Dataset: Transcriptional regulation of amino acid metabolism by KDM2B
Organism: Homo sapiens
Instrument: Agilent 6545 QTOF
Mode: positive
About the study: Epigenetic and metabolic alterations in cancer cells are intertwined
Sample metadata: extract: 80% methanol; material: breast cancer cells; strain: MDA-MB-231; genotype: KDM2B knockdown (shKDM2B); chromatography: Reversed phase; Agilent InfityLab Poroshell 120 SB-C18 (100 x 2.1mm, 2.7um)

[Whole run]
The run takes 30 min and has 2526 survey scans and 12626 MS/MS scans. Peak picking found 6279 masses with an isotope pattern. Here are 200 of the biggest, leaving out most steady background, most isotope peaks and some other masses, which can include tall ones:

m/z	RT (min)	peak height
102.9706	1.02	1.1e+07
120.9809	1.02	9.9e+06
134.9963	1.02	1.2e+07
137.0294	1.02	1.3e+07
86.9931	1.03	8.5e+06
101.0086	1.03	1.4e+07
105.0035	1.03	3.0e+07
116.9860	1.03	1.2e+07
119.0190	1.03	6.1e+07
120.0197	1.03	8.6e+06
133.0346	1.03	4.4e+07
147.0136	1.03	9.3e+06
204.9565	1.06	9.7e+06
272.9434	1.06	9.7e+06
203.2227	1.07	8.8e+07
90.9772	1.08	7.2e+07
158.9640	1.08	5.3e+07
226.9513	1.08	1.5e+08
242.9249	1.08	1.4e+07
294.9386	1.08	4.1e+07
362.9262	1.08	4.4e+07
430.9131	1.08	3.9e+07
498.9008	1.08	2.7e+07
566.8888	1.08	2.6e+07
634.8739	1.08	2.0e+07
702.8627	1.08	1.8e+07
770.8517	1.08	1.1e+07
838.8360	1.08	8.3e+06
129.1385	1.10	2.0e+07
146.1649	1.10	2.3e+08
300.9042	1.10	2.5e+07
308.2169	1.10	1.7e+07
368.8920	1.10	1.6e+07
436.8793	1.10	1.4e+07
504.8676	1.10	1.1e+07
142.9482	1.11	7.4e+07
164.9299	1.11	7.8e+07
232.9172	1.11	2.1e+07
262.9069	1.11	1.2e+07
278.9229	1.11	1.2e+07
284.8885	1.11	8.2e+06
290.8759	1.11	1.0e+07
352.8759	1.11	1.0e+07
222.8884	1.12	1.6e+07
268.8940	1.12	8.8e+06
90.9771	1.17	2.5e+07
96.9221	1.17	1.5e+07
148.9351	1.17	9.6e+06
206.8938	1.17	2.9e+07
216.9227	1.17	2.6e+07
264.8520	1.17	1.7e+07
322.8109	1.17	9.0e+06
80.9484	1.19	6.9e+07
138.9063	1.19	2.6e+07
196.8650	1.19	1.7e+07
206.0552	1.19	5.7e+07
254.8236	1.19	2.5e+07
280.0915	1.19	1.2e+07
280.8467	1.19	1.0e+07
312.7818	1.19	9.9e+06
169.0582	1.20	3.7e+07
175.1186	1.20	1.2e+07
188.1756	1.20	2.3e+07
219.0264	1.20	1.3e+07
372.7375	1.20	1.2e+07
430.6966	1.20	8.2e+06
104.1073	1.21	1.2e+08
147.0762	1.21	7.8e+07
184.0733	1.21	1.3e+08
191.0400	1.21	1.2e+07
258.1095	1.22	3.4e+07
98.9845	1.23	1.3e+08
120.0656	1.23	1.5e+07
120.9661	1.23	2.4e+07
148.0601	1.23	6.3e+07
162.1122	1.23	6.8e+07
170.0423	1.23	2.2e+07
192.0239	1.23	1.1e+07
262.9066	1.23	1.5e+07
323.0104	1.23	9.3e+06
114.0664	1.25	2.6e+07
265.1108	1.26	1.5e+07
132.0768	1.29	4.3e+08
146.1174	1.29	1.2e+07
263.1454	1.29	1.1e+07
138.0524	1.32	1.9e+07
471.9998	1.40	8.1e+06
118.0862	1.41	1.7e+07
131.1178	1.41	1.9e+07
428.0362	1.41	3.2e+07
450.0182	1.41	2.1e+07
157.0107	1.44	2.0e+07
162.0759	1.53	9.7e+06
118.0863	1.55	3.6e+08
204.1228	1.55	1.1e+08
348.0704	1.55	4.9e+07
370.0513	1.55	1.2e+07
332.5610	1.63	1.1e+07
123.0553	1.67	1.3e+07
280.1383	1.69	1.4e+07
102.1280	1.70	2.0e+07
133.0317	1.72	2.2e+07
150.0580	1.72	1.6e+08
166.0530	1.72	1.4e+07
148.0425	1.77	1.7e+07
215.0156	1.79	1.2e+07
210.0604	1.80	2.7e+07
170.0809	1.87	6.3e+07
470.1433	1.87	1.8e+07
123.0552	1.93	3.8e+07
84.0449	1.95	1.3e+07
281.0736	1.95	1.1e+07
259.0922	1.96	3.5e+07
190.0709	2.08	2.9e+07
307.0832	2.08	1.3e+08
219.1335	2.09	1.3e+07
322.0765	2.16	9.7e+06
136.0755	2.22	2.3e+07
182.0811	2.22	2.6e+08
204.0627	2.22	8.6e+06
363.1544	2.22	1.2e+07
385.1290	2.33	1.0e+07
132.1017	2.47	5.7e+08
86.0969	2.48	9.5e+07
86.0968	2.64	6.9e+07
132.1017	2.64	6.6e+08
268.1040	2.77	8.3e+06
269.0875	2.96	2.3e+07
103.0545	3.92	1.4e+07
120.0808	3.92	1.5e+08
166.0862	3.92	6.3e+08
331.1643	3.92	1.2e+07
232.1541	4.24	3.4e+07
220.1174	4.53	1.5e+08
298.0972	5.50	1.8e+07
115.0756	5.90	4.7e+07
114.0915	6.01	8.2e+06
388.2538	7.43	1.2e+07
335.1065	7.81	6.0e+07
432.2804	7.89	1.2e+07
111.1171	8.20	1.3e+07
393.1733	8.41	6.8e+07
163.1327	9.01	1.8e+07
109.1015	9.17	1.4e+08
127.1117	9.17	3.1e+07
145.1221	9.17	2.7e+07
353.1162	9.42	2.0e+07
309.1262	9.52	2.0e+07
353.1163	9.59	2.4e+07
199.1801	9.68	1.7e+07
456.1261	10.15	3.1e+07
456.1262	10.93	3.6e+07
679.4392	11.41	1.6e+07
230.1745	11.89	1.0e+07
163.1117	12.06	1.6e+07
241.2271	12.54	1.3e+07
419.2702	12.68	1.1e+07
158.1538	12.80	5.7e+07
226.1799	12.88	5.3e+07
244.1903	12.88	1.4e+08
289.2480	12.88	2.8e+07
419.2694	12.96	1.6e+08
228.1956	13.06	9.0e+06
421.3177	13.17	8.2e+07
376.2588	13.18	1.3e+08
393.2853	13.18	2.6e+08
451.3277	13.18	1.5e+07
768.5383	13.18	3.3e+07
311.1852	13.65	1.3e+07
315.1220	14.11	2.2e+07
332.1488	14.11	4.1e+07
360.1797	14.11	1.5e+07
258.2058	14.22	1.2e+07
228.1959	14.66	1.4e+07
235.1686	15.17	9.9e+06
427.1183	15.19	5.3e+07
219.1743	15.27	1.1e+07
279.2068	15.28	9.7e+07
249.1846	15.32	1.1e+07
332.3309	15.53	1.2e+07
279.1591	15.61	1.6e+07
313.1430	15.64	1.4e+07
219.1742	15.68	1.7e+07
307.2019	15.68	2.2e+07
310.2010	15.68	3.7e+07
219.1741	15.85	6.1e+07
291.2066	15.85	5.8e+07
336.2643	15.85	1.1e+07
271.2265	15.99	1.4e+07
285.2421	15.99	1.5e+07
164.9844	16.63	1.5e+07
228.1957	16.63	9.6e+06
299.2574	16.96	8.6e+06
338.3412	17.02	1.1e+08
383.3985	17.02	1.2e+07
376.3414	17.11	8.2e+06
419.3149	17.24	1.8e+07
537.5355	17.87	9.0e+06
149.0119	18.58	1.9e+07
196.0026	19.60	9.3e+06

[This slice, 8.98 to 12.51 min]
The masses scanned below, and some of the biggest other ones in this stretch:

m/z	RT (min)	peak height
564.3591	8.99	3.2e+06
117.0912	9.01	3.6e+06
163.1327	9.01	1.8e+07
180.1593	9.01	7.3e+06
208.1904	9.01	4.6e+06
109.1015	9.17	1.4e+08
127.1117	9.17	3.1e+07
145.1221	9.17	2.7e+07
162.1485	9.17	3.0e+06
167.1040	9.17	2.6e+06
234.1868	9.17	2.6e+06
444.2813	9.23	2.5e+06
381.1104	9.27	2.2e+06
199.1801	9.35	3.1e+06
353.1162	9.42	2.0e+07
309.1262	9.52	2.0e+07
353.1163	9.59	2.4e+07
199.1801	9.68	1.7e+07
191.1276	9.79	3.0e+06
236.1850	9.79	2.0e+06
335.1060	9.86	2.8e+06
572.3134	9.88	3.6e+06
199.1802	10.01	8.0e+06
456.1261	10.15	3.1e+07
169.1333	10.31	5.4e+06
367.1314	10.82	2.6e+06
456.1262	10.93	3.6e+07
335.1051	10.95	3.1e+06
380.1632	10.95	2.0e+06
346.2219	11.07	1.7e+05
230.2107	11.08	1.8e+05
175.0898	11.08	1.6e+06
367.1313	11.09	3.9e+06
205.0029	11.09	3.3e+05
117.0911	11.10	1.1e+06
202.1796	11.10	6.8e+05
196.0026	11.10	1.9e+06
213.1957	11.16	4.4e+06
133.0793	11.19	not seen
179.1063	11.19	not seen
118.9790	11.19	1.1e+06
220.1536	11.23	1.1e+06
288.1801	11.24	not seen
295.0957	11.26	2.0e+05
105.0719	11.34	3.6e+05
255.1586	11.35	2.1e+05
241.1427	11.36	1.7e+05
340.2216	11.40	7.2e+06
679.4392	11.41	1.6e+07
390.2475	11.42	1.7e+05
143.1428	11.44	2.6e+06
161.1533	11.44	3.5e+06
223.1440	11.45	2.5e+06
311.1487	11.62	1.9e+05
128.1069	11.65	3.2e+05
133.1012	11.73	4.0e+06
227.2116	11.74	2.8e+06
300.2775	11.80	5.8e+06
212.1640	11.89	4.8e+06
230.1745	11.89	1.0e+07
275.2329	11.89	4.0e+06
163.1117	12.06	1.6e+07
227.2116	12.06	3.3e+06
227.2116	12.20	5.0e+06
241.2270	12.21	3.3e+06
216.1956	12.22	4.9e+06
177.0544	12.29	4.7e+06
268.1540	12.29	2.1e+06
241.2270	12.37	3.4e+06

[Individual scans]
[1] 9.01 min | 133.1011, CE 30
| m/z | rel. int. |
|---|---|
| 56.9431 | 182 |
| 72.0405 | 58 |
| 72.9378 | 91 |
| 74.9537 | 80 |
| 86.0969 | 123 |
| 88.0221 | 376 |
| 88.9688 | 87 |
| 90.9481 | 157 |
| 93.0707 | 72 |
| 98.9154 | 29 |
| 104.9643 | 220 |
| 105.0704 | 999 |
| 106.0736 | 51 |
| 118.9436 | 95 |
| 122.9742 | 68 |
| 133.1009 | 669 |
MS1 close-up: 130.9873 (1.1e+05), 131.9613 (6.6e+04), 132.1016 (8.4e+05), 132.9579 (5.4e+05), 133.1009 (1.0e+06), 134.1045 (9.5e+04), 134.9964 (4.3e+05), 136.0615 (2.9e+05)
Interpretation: Losses from the precursor: C2H4 to 105.0704. By mass alone: 105.0704 C8H9+, 93.0707 C7H9+.

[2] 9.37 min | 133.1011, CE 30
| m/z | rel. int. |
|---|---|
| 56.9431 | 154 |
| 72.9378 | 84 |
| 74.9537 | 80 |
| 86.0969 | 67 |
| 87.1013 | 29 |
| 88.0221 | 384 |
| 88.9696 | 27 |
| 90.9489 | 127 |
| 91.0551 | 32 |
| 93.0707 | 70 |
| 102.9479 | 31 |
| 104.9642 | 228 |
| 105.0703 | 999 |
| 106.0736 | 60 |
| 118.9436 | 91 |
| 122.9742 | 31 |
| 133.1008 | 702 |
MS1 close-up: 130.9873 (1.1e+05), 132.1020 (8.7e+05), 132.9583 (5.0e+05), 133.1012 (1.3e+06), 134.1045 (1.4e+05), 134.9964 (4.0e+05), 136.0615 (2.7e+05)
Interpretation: Ion formula C10H13+; adduct and structure open.
Peaks: 93.0707 C7H9+ (loss of C3H4); 105.0703 C8H9+ (loss of C2H4); 133.1008 C10H13+ precursor

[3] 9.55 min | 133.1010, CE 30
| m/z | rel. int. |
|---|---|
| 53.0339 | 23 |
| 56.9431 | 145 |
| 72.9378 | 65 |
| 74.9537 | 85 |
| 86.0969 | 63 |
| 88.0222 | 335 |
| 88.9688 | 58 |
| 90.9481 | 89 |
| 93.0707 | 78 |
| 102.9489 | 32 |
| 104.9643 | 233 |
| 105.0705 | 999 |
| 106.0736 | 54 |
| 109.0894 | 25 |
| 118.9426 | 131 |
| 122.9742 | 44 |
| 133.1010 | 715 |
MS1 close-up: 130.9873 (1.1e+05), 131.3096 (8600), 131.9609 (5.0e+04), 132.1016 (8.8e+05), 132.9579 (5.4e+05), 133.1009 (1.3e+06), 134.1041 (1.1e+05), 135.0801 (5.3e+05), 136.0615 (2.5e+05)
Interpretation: Ion formula C10H13+; adduct and structure open.
Peaks: 93.0707 C7H9+ (loss of C3H4); 105.0705 C8H9+ (loss of C2H4); 133.1010 C10H13+ precursor

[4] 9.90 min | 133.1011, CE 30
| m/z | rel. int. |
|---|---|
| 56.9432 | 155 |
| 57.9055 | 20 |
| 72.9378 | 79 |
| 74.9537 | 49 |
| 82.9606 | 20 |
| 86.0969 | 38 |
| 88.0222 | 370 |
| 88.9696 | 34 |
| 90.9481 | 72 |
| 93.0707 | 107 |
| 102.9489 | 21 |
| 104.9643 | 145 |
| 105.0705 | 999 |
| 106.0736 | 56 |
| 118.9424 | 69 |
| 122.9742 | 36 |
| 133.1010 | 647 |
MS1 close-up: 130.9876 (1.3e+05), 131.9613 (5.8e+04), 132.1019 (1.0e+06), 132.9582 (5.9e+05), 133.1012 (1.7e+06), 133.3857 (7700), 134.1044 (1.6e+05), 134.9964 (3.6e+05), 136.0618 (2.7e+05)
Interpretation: Ion formula C10H13+; adduct and structure open.
Peaks: 93.0707 C7H9+ (loss of C3H4); 105.0705 C8H9+ (loss of C2H4); 133.1010 C10H13+ precursor

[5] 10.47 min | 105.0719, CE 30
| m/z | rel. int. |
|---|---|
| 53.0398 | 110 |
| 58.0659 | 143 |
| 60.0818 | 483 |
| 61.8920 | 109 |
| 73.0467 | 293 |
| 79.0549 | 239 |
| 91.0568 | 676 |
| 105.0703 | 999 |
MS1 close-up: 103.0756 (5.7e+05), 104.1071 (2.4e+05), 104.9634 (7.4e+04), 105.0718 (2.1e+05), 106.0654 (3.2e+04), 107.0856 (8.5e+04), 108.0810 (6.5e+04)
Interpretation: Losses from the precursor: CH4O to 73.0467. By mass alone: 79.0549 C6H7+.

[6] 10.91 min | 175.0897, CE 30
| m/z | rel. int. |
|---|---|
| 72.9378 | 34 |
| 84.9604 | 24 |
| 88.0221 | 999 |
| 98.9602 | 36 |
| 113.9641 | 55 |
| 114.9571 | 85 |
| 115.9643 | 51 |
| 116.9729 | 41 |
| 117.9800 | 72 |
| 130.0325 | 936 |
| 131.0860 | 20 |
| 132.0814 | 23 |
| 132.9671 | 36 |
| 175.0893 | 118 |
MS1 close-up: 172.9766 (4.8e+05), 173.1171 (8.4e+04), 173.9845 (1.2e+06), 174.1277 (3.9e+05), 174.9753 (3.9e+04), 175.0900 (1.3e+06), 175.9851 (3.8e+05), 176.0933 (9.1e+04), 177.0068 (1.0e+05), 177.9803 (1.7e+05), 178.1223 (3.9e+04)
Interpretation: C7H15N2OS+; most likely C7H14N2OS as [M+H]+. No structure assigned.
Candidates for C7H14N2OS [M+H]+, with the chance of each: 0.37 N,N-dimethylmorpholine-4-carbothioamide, CN(C)C(=S)N1CCOCC1; 0.63 other
Peaks: 88.0221 C3H6NS+ (loss of C4H9NO); 130.0325 C5H8NOS+ (loss of C2H7N); 175.0893 C7H15N2OS+ precursor

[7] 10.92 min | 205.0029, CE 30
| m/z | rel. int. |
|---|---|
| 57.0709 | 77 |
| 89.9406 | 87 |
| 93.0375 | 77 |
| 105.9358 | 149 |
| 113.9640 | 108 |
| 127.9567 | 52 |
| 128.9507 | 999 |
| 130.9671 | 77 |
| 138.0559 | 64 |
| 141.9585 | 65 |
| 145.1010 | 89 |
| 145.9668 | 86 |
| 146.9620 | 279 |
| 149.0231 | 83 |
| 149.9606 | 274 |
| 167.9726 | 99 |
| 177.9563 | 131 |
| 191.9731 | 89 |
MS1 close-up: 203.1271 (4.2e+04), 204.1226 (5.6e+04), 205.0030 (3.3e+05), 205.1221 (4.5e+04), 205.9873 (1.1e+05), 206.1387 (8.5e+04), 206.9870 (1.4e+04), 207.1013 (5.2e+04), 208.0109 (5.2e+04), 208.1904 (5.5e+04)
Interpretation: Reads as inorganic or metal-containing ion.

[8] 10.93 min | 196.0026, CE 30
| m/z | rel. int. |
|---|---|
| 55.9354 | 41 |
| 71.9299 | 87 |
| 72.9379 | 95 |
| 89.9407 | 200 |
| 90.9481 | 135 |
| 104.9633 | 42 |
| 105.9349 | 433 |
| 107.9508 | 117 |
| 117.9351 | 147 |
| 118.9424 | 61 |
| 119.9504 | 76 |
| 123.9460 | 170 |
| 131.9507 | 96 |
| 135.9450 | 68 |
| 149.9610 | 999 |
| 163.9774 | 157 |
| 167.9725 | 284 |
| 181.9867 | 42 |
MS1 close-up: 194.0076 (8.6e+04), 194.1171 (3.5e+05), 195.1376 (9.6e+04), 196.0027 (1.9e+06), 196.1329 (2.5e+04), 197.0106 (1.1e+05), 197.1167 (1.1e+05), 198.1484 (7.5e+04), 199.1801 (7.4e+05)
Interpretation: Reads as inorganic or metal-containing ion.

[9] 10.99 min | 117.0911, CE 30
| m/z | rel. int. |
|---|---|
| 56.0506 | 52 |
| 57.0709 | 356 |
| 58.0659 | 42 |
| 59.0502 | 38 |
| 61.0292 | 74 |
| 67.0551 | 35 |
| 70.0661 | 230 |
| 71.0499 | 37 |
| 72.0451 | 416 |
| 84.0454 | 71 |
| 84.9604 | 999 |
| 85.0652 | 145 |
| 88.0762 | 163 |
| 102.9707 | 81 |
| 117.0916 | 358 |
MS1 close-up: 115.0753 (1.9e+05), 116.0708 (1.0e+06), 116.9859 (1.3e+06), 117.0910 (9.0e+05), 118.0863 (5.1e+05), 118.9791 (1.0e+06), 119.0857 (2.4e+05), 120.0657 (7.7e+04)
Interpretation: Losses from the precursor: C2H4O2 to 57.0709. By mass alone: 88.0762 C4H10NO+, 85.0652 C5H9O+, 72.0451 C3H6NO+, 61.0292 C2H5O2+. The spectrum may be mixed.

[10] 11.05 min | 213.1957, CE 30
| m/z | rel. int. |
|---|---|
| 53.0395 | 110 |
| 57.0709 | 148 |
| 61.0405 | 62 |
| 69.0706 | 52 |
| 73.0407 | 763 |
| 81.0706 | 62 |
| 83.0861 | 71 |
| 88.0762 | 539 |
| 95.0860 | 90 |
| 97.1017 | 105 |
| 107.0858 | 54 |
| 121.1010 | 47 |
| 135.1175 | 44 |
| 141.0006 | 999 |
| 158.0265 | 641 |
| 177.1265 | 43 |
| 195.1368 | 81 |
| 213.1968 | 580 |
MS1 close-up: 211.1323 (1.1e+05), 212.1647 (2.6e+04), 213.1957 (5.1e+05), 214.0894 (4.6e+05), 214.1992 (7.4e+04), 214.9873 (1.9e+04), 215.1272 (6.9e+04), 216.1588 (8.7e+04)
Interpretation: C12H25N2O+; most likely C12H24N2O as [M+H]+. No structure assigned.
Candidates for C12H24N2O [M+H]+, with the chance of each: 0.11 CCCCCCCCC=CCNC(N)=O (in silico); 0.03 5-nonyl-4,5-dihydro-1,3-oxazol-2-amine, CCCCCCCCCC1CN=C(N)O1; 0.86 other
Peaks: 53.0395 C4H5+; 57.0709 C4H9+; 69.0706 C5H9+; 73.0407 C2H5N2O+; 81.0706 C6H9+; 83.0861 C6H11+; 88.0762 C4H10NO+; 95.0860 C7H11+; 97.1017 C7H13+; 107.0858 C8H11+; 121.1010 C9H13+; 135.1175 C10H15+; 213.1968 C12H25N2O+ precursor

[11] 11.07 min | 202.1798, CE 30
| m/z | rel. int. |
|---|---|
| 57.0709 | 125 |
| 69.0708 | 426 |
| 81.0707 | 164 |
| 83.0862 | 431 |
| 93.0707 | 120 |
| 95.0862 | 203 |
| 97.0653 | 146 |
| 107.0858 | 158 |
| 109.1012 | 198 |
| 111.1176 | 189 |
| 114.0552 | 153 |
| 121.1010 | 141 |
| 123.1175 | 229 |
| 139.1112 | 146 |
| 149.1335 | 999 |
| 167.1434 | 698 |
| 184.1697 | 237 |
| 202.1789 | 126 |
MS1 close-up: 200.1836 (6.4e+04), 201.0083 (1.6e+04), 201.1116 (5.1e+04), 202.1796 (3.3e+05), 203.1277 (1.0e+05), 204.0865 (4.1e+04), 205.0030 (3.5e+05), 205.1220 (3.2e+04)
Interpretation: Ion formula C11H24NO2+; adduct and structure open.
Peaks: 57.0709 C4H9+; 69.0708 C5H9+; 81.0707 C6H9+; 83.0862 C6H11+; 93.0707 C7H9+; 95.0862 C7H11+; 97.0653 C6H9O+; 107.0858 C8H11+; 109.1012 C8H13+; 111.1176 C8H15+ (loss of C3H9NO2); 121.1010 C9H13+; 123.1175 C9H15+; 149.1335 C11H17+ (loss of 2 H2O + NH3); 167.1434 C11H19O+ (loss of H2O + NH3); 184.1697 C11H22NO+ (loss of H2O); 202.1789 C11H24NO2+ precursor

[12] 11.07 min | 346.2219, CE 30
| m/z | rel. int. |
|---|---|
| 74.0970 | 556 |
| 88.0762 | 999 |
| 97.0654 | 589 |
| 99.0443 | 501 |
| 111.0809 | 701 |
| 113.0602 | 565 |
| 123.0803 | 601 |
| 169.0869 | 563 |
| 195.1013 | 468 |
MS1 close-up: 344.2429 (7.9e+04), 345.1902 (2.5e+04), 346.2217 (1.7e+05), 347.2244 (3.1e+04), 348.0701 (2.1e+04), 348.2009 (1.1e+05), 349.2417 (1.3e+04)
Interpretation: Best ion formula, uncertain: C17H32NO6+.
Peaks: 74.0970 C4H12N+; 88.0762 C4H10NO+; 97.0654 C6H9O+; 99.0443 C5H7O2+; 111.0809 C7H11O+; 113.0602 C6H9O2+; 123.0803 C8H11O+; 169.0869 C9H13O3+

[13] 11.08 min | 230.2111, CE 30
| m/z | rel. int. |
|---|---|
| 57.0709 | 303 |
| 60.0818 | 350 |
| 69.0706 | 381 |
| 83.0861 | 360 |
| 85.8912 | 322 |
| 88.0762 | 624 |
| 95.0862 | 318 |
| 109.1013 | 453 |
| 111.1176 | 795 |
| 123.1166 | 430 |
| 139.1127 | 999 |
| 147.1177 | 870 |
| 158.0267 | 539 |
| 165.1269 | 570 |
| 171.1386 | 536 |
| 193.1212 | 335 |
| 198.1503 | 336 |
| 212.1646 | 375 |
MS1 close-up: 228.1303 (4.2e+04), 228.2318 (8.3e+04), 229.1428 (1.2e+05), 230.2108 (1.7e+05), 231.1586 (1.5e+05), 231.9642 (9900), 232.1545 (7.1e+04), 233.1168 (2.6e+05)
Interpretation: Ion formula C13H28NO2+; adduct and structure open.

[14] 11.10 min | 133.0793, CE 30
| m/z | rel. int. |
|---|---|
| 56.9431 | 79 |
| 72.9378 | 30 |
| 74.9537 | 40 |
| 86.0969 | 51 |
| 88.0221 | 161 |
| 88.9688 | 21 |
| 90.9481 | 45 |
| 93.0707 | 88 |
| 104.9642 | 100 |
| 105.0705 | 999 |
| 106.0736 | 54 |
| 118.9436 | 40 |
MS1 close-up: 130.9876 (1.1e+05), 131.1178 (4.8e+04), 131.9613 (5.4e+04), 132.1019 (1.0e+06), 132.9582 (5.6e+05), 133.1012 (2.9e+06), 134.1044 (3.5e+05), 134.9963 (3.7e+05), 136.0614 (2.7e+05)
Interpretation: Best ion formula, uncertain: C5H13N2S+. Some main peaks are unassigned, so the spectrum may be mixed.

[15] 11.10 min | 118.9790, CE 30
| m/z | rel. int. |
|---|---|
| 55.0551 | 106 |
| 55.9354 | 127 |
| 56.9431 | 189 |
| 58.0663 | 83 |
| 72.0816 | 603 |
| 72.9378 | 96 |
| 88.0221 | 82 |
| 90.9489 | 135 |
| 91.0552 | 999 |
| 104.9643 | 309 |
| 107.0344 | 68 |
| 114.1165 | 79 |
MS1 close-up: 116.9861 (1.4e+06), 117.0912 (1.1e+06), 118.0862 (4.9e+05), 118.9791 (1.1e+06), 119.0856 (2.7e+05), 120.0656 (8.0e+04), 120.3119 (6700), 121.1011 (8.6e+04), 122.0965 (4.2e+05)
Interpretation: Reads as inorganic or metal-containing ion. A better scan would help confirm this.

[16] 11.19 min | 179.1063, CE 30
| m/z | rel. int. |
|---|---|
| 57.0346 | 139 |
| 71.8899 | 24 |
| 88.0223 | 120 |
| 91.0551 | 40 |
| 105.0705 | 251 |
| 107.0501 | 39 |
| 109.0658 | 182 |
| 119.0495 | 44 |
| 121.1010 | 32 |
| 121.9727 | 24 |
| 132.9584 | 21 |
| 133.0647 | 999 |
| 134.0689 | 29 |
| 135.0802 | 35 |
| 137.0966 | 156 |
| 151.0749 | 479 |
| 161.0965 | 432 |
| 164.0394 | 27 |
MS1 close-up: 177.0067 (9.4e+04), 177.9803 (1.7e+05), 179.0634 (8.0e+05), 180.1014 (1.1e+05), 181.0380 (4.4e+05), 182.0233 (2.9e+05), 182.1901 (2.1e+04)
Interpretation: C11H15O2+; most likely C11H14O2 as [M+H]+. No structure assigned.
Peaks: 57.0346 C3H5O+; 105.0705 C8H9+ (loss of C3H6O2); 109.0658 C7H9O+ (loss of C4H6O); 119.0495 C8H7O+ (loss of C3H8O); 133.0647 C9H9O+ (loss of C2H6O); 137.0966 C9H13O+ (loss of C2H2O); 161.0965 C11H13O+ (loss of H2O)

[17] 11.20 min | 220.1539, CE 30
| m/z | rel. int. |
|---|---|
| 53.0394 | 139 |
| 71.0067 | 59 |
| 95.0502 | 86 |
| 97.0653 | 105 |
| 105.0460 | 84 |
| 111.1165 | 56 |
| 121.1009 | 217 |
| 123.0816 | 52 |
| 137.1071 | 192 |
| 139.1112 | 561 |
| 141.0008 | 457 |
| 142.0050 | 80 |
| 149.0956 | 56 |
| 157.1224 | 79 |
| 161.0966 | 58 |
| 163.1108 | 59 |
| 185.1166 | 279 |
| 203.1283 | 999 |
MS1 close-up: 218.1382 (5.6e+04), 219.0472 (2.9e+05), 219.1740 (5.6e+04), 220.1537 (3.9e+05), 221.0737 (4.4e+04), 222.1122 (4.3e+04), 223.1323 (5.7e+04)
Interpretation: Ion formula C10H22NO4+; adduct and structure open. Another ion of the same compound would help confirm this.

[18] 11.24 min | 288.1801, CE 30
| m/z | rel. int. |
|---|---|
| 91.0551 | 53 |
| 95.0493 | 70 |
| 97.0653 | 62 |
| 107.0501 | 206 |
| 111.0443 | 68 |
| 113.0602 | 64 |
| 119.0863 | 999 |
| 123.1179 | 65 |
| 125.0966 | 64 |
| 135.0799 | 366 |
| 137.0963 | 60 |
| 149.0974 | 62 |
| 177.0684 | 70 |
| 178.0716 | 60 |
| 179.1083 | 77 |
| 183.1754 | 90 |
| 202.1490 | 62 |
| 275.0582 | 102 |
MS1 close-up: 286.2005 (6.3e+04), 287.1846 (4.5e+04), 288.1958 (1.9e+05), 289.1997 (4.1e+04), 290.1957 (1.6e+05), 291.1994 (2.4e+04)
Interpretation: Ion formula C14H26NO5+; adduct and structure open.
Peaks: 91.0551 C7H7+; 95.0493 C6H7O+; 97.0653 C6H9O+; 107.0501 C7H7O+; 111.0443 C6H7O2+; 113.0602 C6H9O2+; 119.0863 C9H11+; 123.1179 C9H15+; 125.0966 C8H13O+; 137.0963 C9H13O+; 149.0974 C10H13O+; 178.0716 C6H12NO5+; 179.1083 C11H15O2+; 183.1754 C12H23O+

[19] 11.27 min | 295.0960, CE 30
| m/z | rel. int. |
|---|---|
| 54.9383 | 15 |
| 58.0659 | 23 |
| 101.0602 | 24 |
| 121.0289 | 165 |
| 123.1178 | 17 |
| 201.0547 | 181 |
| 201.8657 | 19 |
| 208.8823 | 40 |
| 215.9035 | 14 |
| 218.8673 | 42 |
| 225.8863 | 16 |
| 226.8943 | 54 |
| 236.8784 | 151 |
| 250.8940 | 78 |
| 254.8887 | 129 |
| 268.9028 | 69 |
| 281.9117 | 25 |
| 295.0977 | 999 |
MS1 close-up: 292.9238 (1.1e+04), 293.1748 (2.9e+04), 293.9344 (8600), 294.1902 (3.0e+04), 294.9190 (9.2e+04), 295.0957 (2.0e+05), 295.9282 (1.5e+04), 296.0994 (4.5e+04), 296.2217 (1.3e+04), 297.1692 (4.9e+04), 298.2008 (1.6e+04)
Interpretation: C18H15O4+; most likely C18H14O4 as [M+H]+. No structure assigned.

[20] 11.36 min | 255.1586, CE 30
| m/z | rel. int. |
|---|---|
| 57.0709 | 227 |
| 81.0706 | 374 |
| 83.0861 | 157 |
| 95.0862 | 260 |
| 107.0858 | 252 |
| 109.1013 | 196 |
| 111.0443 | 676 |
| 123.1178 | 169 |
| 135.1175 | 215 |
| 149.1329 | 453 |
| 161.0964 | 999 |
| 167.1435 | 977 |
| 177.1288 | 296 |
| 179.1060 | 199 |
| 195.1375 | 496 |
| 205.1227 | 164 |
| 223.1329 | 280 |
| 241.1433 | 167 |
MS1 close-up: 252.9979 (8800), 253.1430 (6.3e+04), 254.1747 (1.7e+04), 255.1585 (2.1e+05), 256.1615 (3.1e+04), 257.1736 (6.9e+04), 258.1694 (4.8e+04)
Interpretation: Ion formula C14H23O4+; adduct and structure open.
Peaks: 57.0709 C4H9+; 81.0706 C6H9+; 83.0861 C6H11+; 95.0862 C7H11+; 107.0858 C8H11+; 109.1013 C8H13+; 111.0443 C6H7O2+; 123.1178 C9H15+; 135.1175 C10H15+; 149.1329 C11H17+; 161.0964 C11H13O+; 167.1435 C11H19O+ (loss of C3H4O3); 177.1288 C12H17O+ (loss of C2H6O3); 205.1227 C13H17O2+; 223.1329 C13H19O3+ (loss of CH4O)

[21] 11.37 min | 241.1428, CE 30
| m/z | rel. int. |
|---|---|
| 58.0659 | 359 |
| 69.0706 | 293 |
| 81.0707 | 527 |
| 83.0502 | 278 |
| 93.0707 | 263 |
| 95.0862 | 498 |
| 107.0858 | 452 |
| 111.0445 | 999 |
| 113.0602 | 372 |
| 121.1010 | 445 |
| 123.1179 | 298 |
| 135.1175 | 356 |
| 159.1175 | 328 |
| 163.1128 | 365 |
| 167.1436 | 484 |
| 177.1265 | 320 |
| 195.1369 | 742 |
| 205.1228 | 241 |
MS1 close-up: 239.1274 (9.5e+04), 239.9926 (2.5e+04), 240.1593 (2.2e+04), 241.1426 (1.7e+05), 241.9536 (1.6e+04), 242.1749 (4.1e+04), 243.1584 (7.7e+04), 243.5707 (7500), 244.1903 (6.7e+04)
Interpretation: Ion formula C13H21O4+; adduct and structure open.
Peaks: 69.0706 C5H9+; 81.0707 C6H9+; 83.0502 C5H7O+; 93.0707 C7H9+; 95.0862 C7H11+; 107.0858 C8H11+; 111.0445 C6H7O2+; 113.0602 C6H9O2+; 121.1010 C9H13+; 123.1179 C9H15+; 135.1175 C10H15+; 159.1175 C12H15+; 163.1128 C11H15O+ (loss of C2H6O3); 167.1436 C11H19O+ (loss of C2H2O3); 205.1228 C13H17O2+ (loss of 2 H2O)

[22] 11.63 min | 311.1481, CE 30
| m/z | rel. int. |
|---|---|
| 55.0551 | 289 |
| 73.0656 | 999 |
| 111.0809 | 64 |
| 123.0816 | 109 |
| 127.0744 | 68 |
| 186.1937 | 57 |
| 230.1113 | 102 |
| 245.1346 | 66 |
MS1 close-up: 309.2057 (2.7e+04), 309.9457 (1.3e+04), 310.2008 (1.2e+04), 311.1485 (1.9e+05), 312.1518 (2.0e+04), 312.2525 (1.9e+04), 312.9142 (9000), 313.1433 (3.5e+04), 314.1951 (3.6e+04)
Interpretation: C16H23O6+; most likely C16H22O6 as [M+H]+. No structure assigned.
Candidates for C16H22O6 [M+H]+, with the chance of each: 0.18 Bis(2-ethoxyethyl) phthalate, CCOCCOC(=O)c1ccccc1C(=O)OCCOCC; 0.14 bis(4-hydroxybutyl) benzene-1,2-dicarboxylate, O=C(OCCCCO)c1ccccc1C(=O)OCCCCO; 0.68 other
Peaks: 55.0551 C4H7+; 73.0656 C4H9O+; 111.0809 C7H11O+; 123.0816 C8H11O+

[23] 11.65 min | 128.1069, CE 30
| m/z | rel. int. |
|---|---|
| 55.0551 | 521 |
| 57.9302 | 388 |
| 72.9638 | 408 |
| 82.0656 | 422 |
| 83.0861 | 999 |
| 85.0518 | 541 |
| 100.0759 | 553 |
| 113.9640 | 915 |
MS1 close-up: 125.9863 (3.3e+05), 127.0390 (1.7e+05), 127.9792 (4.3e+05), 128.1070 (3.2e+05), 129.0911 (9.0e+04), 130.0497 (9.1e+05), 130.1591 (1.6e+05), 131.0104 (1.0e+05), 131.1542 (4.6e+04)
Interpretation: C7H14NO+; most likely C7H13NO as [M+H]+. No structure assigned. The spectrum may be mixed.
Candidates for C7H13NO [M+H]+, with the chance of each: 0.31 N-Cyclohexylformamide, O=CNC1CCCCC1; 0.69 other
Peaks: 55.0551 C4H7+ (loss of C3H7NO); 82.0656 C5H8N+ (loss of C2H6O); 83.0861 C6H11+ (loss of CH3NO); 100.0759 C5H10NO+ (loss of C2H4)

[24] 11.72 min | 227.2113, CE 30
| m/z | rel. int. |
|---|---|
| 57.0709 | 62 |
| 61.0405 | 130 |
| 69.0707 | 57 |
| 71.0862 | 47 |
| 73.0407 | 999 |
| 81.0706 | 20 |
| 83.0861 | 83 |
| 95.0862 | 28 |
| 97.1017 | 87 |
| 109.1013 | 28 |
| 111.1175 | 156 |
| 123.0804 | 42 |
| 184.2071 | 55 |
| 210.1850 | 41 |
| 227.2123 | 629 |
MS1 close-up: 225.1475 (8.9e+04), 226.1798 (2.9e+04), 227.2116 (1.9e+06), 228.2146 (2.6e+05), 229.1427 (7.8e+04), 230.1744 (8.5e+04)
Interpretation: C13H27N2O+; most likely C13H26N2O as [M+H]+. No structure assigned.
Peaks: 57.0709 C4H9+; 69.0707 C5H9+; 71.0862 C5H11+; 73.0407 C2H5N2O+; 83.0861 C6H11+; 97.1017 C7H13+; 111.1175 C8H15+; 123.0804 C8H11O+; 184.2071 C12H26N+ (loss of HNCO); 227.2123 C13H27N2O+ precursor

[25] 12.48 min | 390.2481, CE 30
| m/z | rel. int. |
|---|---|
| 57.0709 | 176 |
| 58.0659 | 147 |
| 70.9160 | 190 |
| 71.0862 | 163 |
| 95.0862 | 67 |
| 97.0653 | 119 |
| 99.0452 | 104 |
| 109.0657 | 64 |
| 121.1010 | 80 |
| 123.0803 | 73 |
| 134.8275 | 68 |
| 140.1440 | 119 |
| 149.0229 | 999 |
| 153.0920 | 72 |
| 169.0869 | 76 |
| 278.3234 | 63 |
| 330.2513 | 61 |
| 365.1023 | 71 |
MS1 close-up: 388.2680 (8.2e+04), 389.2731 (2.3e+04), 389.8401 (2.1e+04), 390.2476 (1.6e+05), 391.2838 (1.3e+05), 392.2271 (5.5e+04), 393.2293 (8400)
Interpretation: By mass alone: 169.0869 C9H13O3+, 153.0920 C9H13O2+, 140.1440 C9H18N+, 109.0657 C7H9O+, 97.0653 C6H9O+, 95.0862 C7H11+, 71.0862 C5H11+, 58.0659 C3H8N+.

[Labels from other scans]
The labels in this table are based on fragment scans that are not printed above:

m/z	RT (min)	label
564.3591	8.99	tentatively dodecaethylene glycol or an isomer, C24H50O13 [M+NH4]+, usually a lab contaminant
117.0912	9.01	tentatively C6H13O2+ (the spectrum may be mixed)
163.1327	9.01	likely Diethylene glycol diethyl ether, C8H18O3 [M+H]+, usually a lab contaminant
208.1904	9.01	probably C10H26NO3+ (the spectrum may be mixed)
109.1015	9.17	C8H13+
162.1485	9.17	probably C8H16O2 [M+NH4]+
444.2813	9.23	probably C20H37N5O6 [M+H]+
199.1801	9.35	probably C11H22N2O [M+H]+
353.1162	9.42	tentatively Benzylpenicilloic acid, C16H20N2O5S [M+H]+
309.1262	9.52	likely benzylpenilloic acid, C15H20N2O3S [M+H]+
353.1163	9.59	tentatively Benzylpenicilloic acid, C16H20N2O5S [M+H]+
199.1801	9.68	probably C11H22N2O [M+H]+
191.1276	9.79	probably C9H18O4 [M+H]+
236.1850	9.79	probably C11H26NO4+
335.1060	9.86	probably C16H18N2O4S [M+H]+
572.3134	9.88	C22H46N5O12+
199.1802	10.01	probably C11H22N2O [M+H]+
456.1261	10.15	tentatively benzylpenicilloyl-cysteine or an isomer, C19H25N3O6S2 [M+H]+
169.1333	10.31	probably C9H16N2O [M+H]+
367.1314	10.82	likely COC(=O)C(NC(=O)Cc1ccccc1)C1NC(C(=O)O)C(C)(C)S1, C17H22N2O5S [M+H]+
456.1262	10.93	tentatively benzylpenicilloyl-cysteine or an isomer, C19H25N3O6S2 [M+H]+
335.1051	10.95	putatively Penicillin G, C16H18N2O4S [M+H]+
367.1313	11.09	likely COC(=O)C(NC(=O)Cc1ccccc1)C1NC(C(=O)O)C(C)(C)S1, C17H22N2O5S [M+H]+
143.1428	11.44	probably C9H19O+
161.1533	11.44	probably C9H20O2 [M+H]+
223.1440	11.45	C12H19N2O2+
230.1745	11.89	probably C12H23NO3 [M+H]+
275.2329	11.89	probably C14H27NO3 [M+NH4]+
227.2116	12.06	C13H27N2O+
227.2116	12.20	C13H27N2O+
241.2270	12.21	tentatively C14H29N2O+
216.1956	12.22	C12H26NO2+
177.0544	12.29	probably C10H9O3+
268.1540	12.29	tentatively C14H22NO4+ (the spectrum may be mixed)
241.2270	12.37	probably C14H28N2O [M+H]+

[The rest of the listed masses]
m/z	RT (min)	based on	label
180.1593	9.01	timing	probably [M+NH4]+ of the molecule that gives 163.1327 (likely Diethylene glycol diethyl ether), usually a lab contaminant
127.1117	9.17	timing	probably [M+H-H2O]+ of the molecule that gives 162.1485 (C8H16O2)
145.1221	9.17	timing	probably [M+H]+ of the molecule that gives 162.1485 (C8H16O2)
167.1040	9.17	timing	probably [M+Na]+ of the molecule that gives 162.1485 (C8H16O2)
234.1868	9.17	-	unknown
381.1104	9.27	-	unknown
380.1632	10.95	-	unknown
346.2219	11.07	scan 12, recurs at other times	tentatively C17H32NO6+ (perhaps background, or a peak's tail)
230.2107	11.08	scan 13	probably C13H28NO2+
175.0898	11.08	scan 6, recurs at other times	probably C7H14N2OS [M+H]+ (perhaps background, or a peak's tail)
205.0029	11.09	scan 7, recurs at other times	probably an inorganic or metal-containing ion (perhaps background, or a peak's tail)
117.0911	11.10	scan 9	unknown
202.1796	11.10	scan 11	C11H24NO2+
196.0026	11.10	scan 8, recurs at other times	probably an inorganic or metal-containing ion (perhaps background, or a peak's tail)
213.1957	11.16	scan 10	probably C12H24N2O [M+H]+
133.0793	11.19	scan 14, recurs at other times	tentatively C5H13N2S+ (the spectrum may be mixed) (not in the survey scan, so doubtful) (perhaps background, or a peak's tail)
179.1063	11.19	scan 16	probably C11H14O2 [M+H]+ (not in the survey scan, so doubtful)
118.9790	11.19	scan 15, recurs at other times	probably an inorganic or metal-containing ion (perhaps background, or a peak's tail)
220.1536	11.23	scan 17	probably C10H22NO4+
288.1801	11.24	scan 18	C14H26NO5+ (not in the survey scan, so doubtful)
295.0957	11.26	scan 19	probably C18H14O4 [M+H]+
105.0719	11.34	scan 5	unknown
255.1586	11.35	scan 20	C14H23O4+
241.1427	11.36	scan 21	C13H21O4+
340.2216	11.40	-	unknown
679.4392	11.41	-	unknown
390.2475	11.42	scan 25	unknown
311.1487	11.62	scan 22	probably C16H22O6 [M+H]+
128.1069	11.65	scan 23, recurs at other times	probably C7H13NO [M+H]+ (the spectrum may be mixed) (perhaps background, or a peak's tail)
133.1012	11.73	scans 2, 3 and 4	C10H13+
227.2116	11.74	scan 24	probably C13H26N2O [M+H]+
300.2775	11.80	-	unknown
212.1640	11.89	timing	probably [M+H-H2O]+ of the molecule that gives 230.1745 (C12H23NO3)
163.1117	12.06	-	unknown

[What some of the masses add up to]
- At 9.01 min, 2 masses probably come from one molecule, likely Diethylene glycol diethyl ether (C8H18O3), usually a lab contaminant: 163.1327 [M+H]+ and 180.1593 [M+NH4]+.
- At 9.17 min, 4 masses probably come from one molecule, C8H16O2: 162.1485 [M+NH4]+, 145.1221 [M+H]+, 167.1040 [M+Na]+ and 127.1117 [M+H-H2O]+.
- At 11.89 min, 2 masses probably come from one molecule, C12H23NO3: 230.1745 [M+H]+ and 212.1640 [M+H-H2O]+.